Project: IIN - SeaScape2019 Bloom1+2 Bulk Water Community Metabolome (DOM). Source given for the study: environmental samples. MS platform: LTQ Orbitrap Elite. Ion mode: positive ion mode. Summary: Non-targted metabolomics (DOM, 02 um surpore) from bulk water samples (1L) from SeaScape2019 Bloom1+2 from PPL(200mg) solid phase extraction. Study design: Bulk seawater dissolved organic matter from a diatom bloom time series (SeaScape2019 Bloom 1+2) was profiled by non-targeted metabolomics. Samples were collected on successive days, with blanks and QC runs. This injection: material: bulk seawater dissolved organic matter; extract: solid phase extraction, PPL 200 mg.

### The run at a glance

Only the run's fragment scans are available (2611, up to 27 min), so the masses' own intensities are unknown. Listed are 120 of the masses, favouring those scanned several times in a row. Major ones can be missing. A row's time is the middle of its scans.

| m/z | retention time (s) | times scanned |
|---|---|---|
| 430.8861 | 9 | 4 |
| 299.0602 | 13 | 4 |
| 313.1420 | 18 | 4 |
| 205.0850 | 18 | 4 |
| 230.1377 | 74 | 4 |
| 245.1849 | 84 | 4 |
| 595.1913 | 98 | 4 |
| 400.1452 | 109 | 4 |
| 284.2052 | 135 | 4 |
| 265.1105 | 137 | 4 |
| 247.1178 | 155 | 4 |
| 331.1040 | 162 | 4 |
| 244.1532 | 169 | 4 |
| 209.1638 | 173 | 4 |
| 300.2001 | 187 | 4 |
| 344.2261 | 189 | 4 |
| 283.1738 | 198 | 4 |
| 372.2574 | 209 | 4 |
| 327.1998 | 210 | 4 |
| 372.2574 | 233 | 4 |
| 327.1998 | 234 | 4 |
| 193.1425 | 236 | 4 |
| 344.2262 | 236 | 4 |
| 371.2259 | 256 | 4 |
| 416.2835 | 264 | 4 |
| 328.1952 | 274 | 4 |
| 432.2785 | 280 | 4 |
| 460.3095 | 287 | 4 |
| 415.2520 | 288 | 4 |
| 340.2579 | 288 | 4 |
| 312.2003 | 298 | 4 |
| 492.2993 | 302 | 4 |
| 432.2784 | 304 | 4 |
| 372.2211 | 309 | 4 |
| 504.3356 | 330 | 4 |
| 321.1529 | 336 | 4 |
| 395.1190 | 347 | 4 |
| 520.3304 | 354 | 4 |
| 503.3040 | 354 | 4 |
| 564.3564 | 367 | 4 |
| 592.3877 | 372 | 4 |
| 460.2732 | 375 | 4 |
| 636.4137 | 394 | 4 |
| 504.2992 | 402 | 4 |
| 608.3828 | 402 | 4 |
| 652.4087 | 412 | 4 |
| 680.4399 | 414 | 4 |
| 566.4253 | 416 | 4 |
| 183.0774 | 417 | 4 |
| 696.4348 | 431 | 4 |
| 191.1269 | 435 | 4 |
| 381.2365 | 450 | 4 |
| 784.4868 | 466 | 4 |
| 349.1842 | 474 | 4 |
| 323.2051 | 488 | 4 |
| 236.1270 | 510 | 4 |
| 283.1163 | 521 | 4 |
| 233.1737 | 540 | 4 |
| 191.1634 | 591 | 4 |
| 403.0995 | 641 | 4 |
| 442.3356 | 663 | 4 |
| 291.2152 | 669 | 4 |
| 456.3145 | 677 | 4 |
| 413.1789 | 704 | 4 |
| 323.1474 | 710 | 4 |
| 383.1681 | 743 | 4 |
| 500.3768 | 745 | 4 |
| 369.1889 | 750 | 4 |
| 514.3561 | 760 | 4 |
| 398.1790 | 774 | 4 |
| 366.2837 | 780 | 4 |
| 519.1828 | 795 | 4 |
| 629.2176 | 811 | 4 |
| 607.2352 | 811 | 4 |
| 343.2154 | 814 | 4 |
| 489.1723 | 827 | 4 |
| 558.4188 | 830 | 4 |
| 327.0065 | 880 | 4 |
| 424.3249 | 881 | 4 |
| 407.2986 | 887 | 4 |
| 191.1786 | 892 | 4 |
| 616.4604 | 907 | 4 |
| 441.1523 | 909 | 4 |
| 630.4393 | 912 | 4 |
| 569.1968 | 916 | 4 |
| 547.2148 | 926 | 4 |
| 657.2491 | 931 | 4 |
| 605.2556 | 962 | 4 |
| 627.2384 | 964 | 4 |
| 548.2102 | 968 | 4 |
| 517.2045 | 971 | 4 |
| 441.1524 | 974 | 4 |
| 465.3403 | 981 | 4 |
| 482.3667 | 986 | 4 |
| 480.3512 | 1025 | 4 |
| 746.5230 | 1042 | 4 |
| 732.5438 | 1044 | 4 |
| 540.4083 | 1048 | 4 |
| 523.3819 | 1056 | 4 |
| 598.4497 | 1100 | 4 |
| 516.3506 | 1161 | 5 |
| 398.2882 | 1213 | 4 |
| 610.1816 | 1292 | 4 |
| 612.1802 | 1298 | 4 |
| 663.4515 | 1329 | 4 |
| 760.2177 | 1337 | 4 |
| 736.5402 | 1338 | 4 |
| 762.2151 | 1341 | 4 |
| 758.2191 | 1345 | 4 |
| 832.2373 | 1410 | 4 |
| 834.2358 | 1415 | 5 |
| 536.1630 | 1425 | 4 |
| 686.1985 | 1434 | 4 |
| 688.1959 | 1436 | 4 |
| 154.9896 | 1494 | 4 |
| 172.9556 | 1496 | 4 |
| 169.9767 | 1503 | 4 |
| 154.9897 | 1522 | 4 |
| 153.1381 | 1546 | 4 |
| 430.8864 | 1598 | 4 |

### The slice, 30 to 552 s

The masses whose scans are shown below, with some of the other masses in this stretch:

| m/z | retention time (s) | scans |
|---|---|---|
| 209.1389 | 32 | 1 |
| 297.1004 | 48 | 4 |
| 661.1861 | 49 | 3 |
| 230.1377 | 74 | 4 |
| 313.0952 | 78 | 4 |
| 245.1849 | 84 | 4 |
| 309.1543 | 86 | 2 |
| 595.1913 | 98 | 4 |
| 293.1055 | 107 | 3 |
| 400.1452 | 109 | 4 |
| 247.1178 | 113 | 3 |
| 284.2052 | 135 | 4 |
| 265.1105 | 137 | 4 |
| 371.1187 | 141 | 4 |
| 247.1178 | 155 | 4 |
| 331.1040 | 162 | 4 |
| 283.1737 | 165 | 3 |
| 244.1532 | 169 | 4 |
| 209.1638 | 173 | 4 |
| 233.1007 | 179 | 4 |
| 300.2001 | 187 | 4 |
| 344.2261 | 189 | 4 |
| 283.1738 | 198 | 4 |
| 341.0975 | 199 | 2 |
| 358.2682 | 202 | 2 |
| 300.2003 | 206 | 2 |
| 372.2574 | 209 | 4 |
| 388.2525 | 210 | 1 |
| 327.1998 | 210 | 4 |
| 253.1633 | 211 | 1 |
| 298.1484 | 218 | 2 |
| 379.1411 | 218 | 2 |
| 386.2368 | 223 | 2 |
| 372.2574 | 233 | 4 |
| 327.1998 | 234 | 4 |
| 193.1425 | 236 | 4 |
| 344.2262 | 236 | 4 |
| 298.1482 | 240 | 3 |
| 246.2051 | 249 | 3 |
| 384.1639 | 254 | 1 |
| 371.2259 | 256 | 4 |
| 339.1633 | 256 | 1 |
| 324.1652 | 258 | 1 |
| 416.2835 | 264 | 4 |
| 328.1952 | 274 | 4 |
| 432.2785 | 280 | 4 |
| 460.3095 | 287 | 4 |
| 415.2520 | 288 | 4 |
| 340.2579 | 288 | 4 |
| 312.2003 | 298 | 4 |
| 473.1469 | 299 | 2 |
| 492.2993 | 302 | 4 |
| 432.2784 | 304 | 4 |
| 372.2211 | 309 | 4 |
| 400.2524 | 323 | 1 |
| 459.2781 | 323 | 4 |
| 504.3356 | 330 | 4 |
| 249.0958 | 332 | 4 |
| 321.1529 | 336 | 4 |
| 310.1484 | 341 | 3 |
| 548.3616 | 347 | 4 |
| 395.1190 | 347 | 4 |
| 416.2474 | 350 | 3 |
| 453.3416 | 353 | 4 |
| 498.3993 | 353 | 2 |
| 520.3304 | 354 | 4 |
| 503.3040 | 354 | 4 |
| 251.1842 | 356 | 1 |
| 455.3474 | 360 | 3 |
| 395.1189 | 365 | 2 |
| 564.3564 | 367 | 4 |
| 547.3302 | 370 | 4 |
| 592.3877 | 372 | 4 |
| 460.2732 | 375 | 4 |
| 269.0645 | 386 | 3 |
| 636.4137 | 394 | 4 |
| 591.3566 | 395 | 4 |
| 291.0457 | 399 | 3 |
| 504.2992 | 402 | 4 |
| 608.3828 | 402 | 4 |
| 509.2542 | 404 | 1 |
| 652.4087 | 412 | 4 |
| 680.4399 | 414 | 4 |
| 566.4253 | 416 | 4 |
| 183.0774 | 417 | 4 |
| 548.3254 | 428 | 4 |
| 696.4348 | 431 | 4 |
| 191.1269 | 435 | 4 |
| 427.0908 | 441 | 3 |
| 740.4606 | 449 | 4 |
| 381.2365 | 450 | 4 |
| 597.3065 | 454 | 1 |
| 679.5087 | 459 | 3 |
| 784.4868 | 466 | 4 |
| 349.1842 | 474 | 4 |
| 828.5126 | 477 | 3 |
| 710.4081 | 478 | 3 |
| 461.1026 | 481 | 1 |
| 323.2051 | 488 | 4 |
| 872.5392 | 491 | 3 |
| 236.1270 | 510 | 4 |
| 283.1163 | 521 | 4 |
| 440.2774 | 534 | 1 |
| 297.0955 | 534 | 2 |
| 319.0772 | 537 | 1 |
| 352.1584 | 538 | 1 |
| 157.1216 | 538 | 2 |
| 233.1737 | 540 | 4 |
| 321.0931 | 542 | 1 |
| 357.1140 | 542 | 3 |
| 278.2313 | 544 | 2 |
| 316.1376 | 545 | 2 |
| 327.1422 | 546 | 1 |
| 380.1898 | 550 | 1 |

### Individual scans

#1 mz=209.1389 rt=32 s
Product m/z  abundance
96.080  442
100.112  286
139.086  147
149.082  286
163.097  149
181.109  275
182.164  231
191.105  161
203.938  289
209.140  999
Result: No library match. No confident formula. Neutral losses: C2H4 to 181.109, C2H6O to 163.097. Small ions: 163.097 C8H11N4+, 149.082 C7H9N4+, 139.086 C7H11N2O+, 100.112 C6H14N+, 96.080 C6H10N+.

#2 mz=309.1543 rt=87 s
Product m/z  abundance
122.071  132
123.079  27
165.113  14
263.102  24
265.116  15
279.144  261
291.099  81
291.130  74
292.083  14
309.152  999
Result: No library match. No confident formula. Neutral losses: CH2O to 279.144. Small ions: 165.113 C8H13N4+, 122.071 C6H8N3+.

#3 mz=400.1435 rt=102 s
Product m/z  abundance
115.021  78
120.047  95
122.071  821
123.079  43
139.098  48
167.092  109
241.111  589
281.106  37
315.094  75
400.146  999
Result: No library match. No confident formula. Small ions: 167.092 C7H11N4O+, 139.098 C6H11N4+, 122.071 C6H8N3+.

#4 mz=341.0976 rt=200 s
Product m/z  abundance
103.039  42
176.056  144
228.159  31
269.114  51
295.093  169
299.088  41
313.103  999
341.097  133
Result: Tentatively Nc1nc2ncc(CN(C=O)c3ccc(C(=O)O)cc3)nc2c(=O)[nH]1 (C15H12N6O4, [M+H]+). Estimated probability 0.54.
Candidates for C15H12N6O4 [M+H]+, with the chance of each: Nc1nc2ncc(CN(C=O)c3ccc(C(=O)O)cc3)nc2c(=O)[nH]1 54%; Nc1nc2ncc(CNc3ccc(C(=O)C(=O)O)cc3)nc2c(=O)[nH]1 5%; not listed 41%

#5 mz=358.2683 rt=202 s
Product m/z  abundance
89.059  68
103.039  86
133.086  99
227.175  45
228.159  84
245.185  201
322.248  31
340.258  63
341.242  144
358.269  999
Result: Fragment formulas: 341.242 C18H33N2O4+, 245.185 C12H25N2O3+. [M+H]+ of C18H35N3O4, probably 6-[6-(6-aminohexanoylamino)hexanoylamino]hexanoic acid, NCCCCCC(=O)NCCCCCC(=O)NCCCCCC(=O)O. Estimated probability 0.74.
Candidates for C18H35N3O4 [M+H]+, with the chance of each: 6-[6-(6-aminohexanoylamino)hexanoylamino]hexanoic acid, NCCCCCC(=O)NCCCCCC(=O)NCCCCCC(=O)O 74%; not listed 26%

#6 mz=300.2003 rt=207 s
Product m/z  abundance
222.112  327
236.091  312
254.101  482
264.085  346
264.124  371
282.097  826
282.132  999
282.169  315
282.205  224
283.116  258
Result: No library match. No confident formula.

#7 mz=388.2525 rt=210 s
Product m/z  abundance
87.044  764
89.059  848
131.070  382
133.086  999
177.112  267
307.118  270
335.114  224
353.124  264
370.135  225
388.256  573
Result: Tentatively Octaethylene glycol, OCCOCCOCCOCCOCCOCCOCCOCCO (C16H34O9, [M+NH4]+). Estimated probability 0.65. Class: Organooxygen compounds. A better scan would help confirm this.
Candidates for C16H34O9 [M+NH4]+, with the chance of each: Octaethylene glycol, OCCOCCOCCOCCOCCOCCOCCOCCO 65%; not listed 35%

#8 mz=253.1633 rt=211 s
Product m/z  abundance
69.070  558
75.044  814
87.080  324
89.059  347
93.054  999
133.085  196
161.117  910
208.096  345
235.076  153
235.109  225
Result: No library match. Formula candidates: C11H25O6+, score 0.78. Top candidate: [M+H]+ of C11H24O6. Assuming C11H25O6+: fragment formulas: 161.117 C8H17O3+, 93.054 C3H9O3+, 75.044 C3H7O2+, 69.070 C5H9+.

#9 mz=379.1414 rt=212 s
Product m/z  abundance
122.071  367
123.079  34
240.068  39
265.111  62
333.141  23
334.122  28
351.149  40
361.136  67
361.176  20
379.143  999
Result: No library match. Formula candidates: C17H23N4O4S+, score 0.15. Neutral losses: CO to 351.149. Small ions: 122.071 C6H8N3+.

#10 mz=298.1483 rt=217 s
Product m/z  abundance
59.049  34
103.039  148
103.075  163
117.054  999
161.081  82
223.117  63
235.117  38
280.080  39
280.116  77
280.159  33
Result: Tentatively COC(=O)COCCOCCOCCOCC(=O)O (C11H20O8, [M+NH4]+). Estimated probability 0.56. Class: Carboxylic acids and derivatives.
Candidates for C11H20O8 [M+NH4]+, with the chance of each: COC(=O)COCCOCCOCCOCC(=O)O 56%; not listed 44%

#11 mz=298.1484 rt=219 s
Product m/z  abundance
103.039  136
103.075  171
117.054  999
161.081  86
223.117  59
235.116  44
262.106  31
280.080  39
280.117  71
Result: Tentatively COC(=O)COCCOCCOCCOCC(=O)O (C11H20O8, [M+NH4]+). Estimated probability 0.56. Class: Carboxylic acids and derivatives.
Candidates for C11H20O8 [M+NH4]+, with the chance of each: COC(=O)COCCOCCOCCOCC(=O)O 56%; not listed 44%

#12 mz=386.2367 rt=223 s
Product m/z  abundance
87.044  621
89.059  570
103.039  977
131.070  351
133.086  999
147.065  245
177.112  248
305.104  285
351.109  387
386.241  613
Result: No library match. Formula candidates: C16H36NO9+, score 0.25. Small ions: 133.086 C6H13O3+, 131.070 C6H11O3+, 103.039 C4H7O3+, 89.059 C4H9O2+, 87.044 C4H7O2+. Often a marker: 133.086 (polyethylene glycol unit), 89.059 (polyethylene glycol unit); isomers are possible.

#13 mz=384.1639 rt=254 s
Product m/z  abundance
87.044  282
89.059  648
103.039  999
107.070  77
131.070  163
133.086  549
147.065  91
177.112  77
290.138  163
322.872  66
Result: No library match. Formula candidates: C18H26NO8+, score 0.71. Top candidate: [M+NH4]+ of C18H22O8. Assuming C18H26NO8+: peaks explained: 103.039 C4H7O3+, 89.059 C4H9O2+.

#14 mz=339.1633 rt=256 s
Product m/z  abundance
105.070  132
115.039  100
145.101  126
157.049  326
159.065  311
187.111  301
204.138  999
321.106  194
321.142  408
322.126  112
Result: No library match. No confident formula. Small ions: 159.065 C7H11O4+, 157.049 C7H9O4+, 145.101 C11H13+, 115.039 C5H7O3+, 105.070 C8H9+.

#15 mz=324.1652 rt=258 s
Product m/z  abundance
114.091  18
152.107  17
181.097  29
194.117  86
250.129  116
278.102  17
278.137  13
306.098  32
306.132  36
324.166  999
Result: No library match. No confident formula. Small ions: 114.091 C6H12NO+.

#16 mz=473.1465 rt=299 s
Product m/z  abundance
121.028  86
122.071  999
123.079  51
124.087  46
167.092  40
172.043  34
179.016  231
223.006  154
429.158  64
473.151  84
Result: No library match. Formula candidates: C22H25N4O6S+, score 0.38. Small ions: 122.071 C6H8N3+.

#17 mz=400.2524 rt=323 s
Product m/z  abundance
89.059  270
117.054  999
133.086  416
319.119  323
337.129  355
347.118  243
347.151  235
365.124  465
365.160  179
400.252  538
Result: Ion formula C17H38NO9+; adduct and structure open. A better scan would help confirm this.

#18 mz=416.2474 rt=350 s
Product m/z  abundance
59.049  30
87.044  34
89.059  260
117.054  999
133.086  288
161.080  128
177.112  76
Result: [M+NH4]+ of C17H34O10, probably COC(=O)COCCOCCOCCOCCOCCOCCOCCO. Estimated probability 0.70. Class: Carboxylic acids and derivatives.
Candidates for C17H34O10 [M+NH4]+, with the chance of each: COC(=O)COCCOCCOCCOCCOCCOCCOCCO 70%; O=C(O)CCOCCOCCOCCOCCOCCOCCOCCO 4%; not listed 26%

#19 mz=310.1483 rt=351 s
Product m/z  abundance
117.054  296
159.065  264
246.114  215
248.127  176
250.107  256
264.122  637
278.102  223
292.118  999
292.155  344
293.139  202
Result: Ion formula C12H24NO8+; adduct and structure open. A better scan would help confirm this.

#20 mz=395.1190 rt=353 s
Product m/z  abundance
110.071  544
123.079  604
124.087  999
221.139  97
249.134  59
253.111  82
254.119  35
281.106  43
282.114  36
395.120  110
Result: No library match. Formula candidates: C17H23N4O3S2+, score 0.46. Small ions: 124.087 C6H10N3+, 110.071 C5H8N3+. Often a marker: 110.071 (histidine immonium); isomers are possible.

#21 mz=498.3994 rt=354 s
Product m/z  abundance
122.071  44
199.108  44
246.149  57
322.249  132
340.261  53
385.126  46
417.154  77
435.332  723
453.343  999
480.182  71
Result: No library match. No confident formula. Neutral losses: C2H7N to 453.343.

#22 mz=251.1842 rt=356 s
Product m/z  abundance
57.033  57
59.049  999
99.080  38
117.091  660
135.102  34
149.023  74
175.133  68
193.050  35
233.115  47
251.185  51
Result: Tentatively Tetrapropylene glycol, CC(O)COC(C)COC(C)COC(C)CO or a related isomer (C12H26O5, [M+H]+). Estimated probability 0.50. Class: Organooxygen compounds.
Candidates for C12H26O5 [M+H]+, with the chance of each: Tetrapropylene glycol, CC(O)COC(C)COC(C)COC(C)CO 26%; CC(O)COCC(C)OC(C)COCC(C)O 11%; not listed 63%

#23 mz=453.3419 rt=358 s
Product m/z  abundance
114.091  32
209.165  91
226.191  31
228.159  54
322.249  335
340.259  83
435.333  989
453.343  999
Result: Tentatively O=C1CCCCCNC(=O)CCCCCNC(=O)CCCCCNC(=O)CCCCCN1 (C24H44N4O4, [M+H]+). Estimated probability 0.64.
Candidates for C24H44N4O4 [M+H]+, with the chance of each: O=C1CCCCCNC(=O)CCCCCNC(=O)CCCCCNC(=O)CCCCCN1 64%; not listed 36%

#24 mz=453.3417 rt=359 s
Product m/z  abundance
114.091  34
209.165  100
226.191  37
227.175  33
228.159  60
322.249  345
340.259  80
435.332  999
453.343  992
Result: Tentatively O=C1CCCCCNC(=O)CCCCCNC(=O)CCCCCNC(=O)CCCCCN1 (C24H44N4O4, [M+H]+). Estimated probability 0.64. Class: Lactams.
Candidates for C24H44N4O4 [M+H]+, with the chance of each: O=C1CCCCCNC(=O)CCCCCNC(=O)CCCCCNC(=O)CCCCCN1 64%; not listed 36%

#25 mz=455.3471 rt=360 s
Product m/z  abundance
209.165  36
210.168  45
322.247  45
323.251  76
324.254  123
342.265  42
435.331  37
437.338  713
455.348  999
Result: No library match. No confident formula. Neutral losses: H2O to 437.338.

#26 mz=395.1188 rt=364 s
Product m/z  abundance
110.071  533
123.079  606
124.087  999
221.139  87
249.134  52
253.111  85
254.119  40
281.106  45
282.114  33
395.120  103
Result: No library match. Formula candidates: C17H23N4O3S2+, score 0.52. Top candidate: [M+H]+ of C17H22N4O3S2. Small ions: 124.087 C6H10N3+, 110.071 C5H8N3+. Often a marker: 110.071 (histidine immonium); isomers are possible.

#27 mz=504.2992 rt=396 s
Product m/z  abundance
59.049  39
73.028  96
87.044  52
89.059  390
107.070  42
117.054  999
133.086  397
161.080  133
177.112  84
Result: [M+NH4]+ of C21H42O12, probably COC(=O)COCCOCCOCCOCCOCCOCCOCCOCCOCCO. Estimated probability 0.79. Class: Carboxylic acids and derivatives.
Candidates for C21H42O12 [M+NH4]+, with the chance of each: COC(=O)COCCOCCOCCOCCOCCOCCOCCOCCOCCO 79%; not listed 21%

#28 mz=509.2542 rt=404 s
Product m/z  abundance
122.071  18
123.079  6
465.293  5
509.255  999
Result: Appears at about the same time as scan 27, and the two masses fit one molecule, C21H42O12, as [M+NH4]+ there and [M+Na]+ here. The ion is then C21H42NaO12+.

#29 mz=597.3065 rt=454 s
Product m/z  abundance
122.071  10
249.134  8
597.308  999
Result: Ion formula C25H50NaO14+; adduct and structure open. Another ion of the same compound would help confirm this.

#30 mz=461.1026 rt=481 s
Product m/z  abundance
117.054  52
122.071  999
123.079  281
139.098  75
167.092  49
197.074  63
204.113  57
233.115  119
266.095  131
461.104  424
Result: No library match. Formula candidates: C21H22ClN4O4S+, score 0.15. Small ions: 139.098 C6H11N4+, 122.071 C6H8N3+, 117.054 C5H9O3+.

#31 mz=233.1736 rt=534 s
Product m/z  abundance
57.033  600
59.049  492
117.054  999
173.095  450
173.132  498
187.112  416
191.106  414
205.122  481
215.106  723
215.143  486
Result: Likely formula C12H24O4 ([M+H]+, ion C12H25O4+).

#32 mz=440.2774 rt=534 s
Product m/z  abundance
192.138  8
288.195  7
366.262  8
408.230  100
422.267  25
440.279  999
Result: Tentative composition C27H38NO4+.

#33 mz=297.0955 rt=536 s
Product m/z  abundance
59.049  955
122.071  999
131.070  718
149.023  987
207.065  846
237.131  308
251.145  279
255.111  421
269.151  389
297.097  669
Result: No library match. No confident formula. Small ions: 131.070 C6H11O3+, 122.071 C6H8N3+, 59.049 C3H7O+.

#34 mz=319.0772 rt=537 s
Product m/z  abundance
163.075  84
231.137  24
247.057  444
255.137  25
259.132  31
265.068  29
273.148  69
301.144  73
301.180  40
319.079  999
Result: Likely calcium adduct ion: CaC14H19N2O2S+. Estimated probability 0.55.

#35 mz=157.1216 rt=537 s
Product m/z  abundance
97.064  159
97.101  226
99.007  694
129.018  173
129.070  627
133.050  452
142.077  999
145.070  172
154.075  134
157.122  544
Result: Likely formula C9H16O2 ([M+H]+, ion C9H17O2+).

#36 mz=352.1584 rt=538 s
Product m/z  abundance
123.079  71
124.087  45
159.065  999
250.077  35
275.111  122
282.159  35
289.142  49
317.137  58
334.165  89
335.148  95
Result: Fragment formulas: 275.111 C12H19O7+, 159.065 C7H11O4+. Tentatively [2-acetyloxy-3-(2,3-diacetyloxypropoxy)propyl] acetate, CC(=O)OCC(COCC(COC(C)=O)OC(C)=O)OC(C)=O or a related isomer (C14H22O9, [M+NH4]+). Estimated probability 0.51.
Candidates for C14H22O9 [M+NH4]+, with the chance of each: [2-acetyloxy-3-(2,3-diacetyloxypropoxy)propyl] acetate, CC(=O)OCC(COCC(COC(C)=O)OC(C)=O)OC(C)=O 34%; CC(=O)OCC(COC(C)=O)OC(COC(C)=O)COC(C)=O 17%; CC(=O)OCC(COC(C)=O)OCC(COC(C)=O)OC(C)=O 7%; not listed 42%

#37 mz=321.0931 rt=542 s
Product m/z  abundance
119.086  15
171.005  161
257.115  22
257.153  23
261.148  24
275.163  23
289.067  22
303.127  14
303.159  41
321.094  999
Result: Likely formula C14H18O7 ([M+Na]+, ion C14H18NaO7+). Another ion of the same compound would help confirm this. Estimated probability 0.80.

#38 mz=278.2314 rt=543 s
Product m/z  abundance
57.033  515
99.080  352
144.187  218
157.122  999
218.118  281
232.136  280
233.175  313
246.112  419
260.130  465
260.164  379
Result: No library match. No confident formula. Neutral losses: C2H7N to 233.175. Small ions: 57.033 C3H5O+.

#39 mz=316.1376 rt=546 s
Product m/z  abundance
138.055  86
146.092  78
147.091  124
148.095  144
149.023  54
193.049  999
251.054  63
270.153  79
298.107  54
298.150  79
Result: Comes out with scan 37, and the two masses fit one molecule, C14H18O7, as [M+Na]+ there and [M+NH4]+ here. The ion is then C14H22NO7+.

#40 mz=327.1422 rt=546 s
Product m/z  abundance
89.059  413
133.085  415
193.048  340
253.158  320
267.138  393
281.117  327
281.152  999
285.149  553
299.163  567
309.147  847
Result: Tentative composition C16H23O7+.

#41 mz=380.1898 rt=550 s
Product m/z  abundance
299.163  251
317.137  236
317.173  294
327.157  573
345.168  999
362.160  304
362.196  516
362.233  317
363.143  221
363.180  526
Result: Tentative composition C16H30NO9+. This spectrum alone may not be enough to confirm it. Much of the strong signal is not assigned to this ion.

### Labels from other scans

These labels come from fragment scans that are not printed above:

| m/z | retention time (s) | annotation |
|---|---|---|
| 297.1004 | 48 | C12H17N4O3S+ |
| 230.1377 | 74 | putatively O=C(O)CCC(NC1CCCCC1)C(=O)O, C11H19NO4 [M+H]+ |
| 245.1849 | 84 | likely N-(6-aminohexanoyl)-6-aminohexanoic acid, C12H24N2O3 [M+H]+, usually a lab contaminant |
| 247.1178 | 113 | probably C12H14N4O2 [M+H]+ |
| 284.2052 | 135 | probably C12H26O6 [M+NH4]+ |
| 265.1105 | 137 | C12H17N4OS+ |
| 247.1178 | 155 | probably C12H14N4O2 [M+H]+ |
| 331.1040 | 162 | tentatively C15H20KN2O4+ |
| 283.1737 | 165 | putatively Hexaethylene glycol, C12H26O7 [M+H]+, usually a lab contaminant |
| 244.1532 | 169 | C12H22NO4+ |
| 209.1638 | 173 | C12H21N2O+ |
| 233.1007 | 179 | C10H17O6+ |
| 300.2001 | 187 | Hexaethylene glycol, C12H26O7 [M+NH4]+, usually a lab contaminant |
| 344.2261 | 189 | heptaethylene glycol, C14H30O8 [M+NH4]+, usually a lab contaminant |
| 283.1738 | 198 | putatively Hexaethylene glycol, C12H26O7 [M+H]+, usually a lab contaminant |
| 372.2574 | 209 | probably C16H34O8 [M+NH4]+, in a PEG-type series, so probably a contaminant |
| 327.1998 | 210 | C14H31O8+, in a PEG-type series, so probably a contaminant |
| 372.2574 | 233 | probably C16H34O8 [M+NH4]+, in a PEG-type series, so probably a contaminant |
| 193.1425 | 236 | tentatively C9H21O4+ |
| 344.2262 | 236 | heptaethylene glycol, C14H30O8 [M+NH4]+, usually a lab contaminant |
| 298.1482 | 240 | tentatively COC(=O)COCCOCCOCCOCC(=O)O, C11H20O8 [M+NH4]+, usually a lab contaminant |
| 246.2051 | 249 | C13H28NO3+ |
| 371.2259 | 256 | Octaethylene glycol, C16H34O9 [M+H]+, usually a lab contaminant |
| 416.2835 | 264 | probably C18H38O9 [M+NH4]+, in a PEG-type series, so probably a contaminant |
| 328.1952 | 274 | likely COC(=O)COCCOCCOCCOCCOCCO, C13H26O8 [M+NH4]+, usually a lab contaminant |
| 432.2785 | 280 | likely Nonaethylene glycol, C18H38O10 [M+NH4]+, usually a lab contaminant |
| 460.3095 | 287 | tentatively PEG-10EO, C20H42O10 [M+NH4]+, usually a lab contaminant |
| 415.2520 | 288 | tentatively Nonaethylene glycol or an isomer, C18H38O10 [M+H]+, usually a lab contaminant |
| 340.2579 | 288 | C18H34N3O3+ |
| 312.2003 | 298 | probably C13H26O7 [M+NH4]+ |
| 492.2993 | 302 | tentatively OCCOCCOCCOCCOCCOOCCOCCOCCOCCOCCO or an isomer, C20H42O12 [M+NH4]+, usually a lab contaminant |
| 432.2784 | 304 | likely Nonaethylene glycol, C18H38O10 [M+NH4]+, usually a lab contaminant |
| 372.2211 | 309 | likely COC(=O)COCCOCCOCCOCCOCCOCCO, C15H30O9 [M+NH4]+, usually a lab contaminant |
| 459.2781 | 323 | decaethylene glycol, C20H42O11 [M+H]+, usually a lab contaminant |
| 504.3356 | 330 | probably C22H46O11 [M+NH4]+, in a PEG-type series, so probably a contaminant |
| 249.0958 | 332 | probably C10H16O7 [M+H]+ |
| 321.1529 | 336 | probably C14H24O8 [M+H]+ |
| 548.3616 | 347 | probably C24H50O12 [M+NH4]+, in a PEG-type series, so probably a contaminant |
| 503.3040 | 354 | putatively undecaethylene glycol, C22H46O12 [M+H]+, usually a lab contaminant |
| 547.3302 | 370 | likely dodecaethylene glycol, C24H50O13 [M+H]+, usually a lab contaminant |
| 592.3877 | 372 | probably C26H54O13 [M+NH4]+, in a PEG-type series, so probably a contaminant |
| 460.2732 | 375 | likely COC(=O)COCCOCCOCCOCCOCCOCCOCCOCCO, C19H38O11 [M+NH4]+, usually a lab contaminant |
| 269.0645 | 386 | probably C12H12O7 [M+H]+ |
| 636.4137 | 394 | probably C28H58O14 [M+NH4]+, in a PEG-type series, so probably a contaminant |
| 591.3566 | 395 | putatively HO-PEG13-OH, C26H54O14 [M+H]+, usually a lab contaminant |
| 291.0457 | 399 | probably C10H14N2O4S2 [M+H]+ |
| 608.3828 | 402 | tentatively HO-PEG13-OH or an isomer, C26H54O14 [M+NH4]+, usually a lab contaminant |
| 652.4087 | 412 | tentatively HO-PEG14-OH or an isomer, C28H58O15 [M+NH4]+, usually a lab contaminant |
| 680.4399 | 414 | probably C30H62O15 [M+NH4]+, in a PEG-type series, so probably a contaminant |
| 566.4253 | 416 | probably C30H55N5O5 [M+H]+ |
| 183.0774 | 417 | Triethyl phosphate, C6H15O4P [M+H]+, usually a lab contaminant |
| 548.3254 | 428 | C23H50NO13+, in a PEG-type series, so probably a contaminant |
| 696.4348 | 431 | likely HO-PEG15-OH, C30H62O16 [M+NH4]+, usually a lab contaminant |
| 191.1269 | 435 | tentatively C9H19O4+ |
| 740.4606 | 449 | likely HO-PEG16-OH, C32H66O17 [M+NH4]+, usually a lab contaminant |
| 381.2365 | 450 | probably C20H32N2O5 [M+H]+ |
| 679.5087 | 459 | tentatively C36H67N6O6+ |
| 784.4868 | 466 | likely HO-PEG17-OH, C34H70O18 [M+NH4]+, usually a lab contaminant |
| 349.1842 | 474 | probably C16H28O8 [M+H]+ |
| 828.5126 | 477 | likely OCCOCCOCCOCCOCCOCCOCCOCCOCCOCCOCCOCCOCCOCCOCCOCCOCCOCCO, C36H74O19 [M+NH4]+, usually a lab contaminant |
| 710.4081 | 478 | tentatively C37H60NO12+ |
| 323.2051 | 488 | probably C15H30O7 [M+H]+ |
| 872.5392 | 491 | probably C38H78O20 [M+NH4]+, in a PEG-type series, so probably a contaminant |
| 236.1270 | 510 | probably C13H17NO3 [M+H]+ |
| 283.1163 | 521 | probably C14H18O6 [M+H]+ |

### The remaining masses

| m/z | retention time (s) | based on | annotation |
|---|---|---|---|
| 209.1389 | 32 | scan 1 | unknown |
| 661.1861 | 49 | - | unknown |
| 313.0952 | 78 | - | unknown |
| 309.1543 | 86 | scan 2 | unknown |
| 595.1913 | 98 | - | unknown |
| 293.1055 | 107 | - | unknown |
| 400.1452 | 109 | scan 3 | unknown |
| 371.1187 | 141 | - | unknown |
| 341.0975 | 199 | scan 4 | tentatively Nc1nc2ncc(CN(C=O)c3ccc(C(=O)O)cc3)nc2c(=O)[nH]1, C15H12N6O4 [M+H]+ |
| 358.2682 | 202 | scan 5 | likely 6-[6-(6-aminohexanoylamino)hexanoylamino]hexanoic acid, C18H35N3O4 [M+H]+, usually a lab contaminant |
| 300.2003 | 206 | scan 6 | unknown |
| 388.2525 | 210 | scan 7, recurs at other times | tentatively Octaethylene glycol, C16H34O9 [M+NH4]+, usually a lab contaminant (perhaps background, or a peak's tail) |
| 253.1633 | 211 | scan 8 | unknown |
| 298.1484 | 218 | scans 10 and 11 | tentatively COC(=O)COCCOCCOCCOCC(=O)O, C11H20O8 [M+NH4]+, usually a lab contaminant |
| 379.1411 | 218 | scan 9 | unknown |
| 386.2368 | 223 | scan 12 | unknown |
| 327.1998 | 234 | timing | probably [M+H]+ of the molecule that gives 344.2262 (heptaethylene glycol), usually a lab contaminant |
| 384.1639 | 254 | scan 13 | unknown |
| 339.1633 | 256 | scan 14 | unknown |
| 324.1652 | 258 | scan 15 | unknown |
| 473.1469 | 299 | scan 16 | unknown |
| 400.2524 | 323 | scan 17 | probably C17H38NO9+ |
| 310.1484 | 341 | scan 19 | probably C12H24NO8+ |
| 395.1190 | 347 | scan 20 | unknown |
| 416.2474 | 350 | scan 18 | likely COC(=O)COCCOCCOCCOCCOCCOCCOCCO, C17H34O10 [M+NH4]+, usually a lab contaminant |
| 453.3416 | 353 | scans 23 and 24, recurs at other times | tentatively O=C1CCCCCNC(=O)CCCCCNC(=O)CCCCCNC(=O)CCCCCN1, C24H44N4O4 [M+H]+, usually a lab contaminant (perhaps background, or a peak's tail) |
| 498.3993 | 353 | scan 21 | unknown |
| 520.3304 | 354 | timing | probably [M+NH4]+ of the molecule that gives 503.3040 (putatively undecaethylene glycol), usually a lab contaminant |
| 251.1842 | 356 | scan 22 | tentatively Tetrapropylene glycol or an isomer, C12H26O5 [M+H]+, usually a lab contaminant |
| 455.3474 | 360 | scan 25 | unknown |
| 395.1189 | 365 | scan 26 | unknown |
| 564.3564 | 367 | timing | probably [M+NH4]+ of the molecule that gives 547.3302 (likely dodecaethylene glycol), usually a lab contaminant |
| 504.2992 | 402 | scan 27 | likely COC(=O)COCCOCCOCCOCCOCCOCCOCCOCCOCCO, C21H42O12 [M+NH4]+, usually a lab contaminant |
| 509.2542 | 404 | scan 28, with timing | probably [M+Na]+ of the molecule that gives 504.2992 (likely COC(=O)COCCOCCOCCOCCOCCOCCOCCOCCOCCO), usually a lab contaminant |
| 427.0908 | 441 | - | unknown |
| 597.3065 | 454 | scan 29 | probably C25H50NaO14+ |
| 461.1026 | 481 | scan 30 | unknown |
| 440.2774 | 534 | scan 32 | tentatively C27H38NO4+ |
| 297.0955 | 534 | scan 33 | unknown |
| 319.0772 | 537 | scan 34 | probably a calcium adduct ion |
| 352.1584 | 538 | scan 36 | tentatively [2-acetyloxy-3-(2,3-diacetyloxypropoxy)propyl] acetate or an isomer, C14H22O9 [M+NH4]+ |
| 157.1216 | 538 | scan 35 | probably C9H16O2 [M+H]+ |
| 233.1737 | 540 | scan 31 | probably C12H24O4 [M+H]+ |
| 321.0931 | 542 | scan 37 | probably C14H18O7 [M+Na]+ |
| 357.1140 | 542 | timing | probably [M+Na]+ of the molecule that gives 352.1584 (C14H22O9) |
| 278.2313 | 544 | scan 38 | unknown |
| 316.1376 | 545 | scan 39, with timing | probably [M+NH4]+ of the molecule that gives 321.0931 (C14H18O7) |
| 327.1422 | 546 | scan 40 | tentatively C16H23O7+ |
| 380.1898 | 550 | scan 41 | tentatively C16H30NO9+ (the spectrum may be mixed) |

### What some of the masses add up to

- At 236 s, 2 masses probably come from one molecule, heptaethylene glycol (C14H30O8), usually a lab contaminant: 344.2262 [M+NH4]+ and 327.1998 [M+H]+.
- At 354 s, 2 masses probably come from one molecule, putatively undecaethylene glycol (C22H46O12), usually a lab contaminant: 503.3040 [M+H]+ and 520.3304 [M+NH4]+.
- At 370 s, 2 masses probably come from one molecule, likely dodecaethylene glycol (C24H50O13), usually a lab contaminant: 547.3302 [M+H]+ and 564.3564 [M+NH4]+.
- At 402 s, 2 masses probably come from one molecule, likely COC(=O)COCCOCCOCCOCCOCCOCCOCCOCCOCCO (C21H42O12), usually a lab contaminant: 504.2992 [M+NH4]+ and 509.2542 [M+Na]+.
- At 538 s, 2 masses probably come from one molecule, tentatively [2-acetyloxy-3-(2,3-diacetyloxypropoxy)propyl] acetate or an isomer (C14H22O9): 352.1584 [M+NH4]+ and 357.1140 [M+Na]+.
- At 542 s, 2 masses probably come from one molecule, C14H18O7: 321.0931 [M+Na]+ and 316.1376 [M+NH4]+.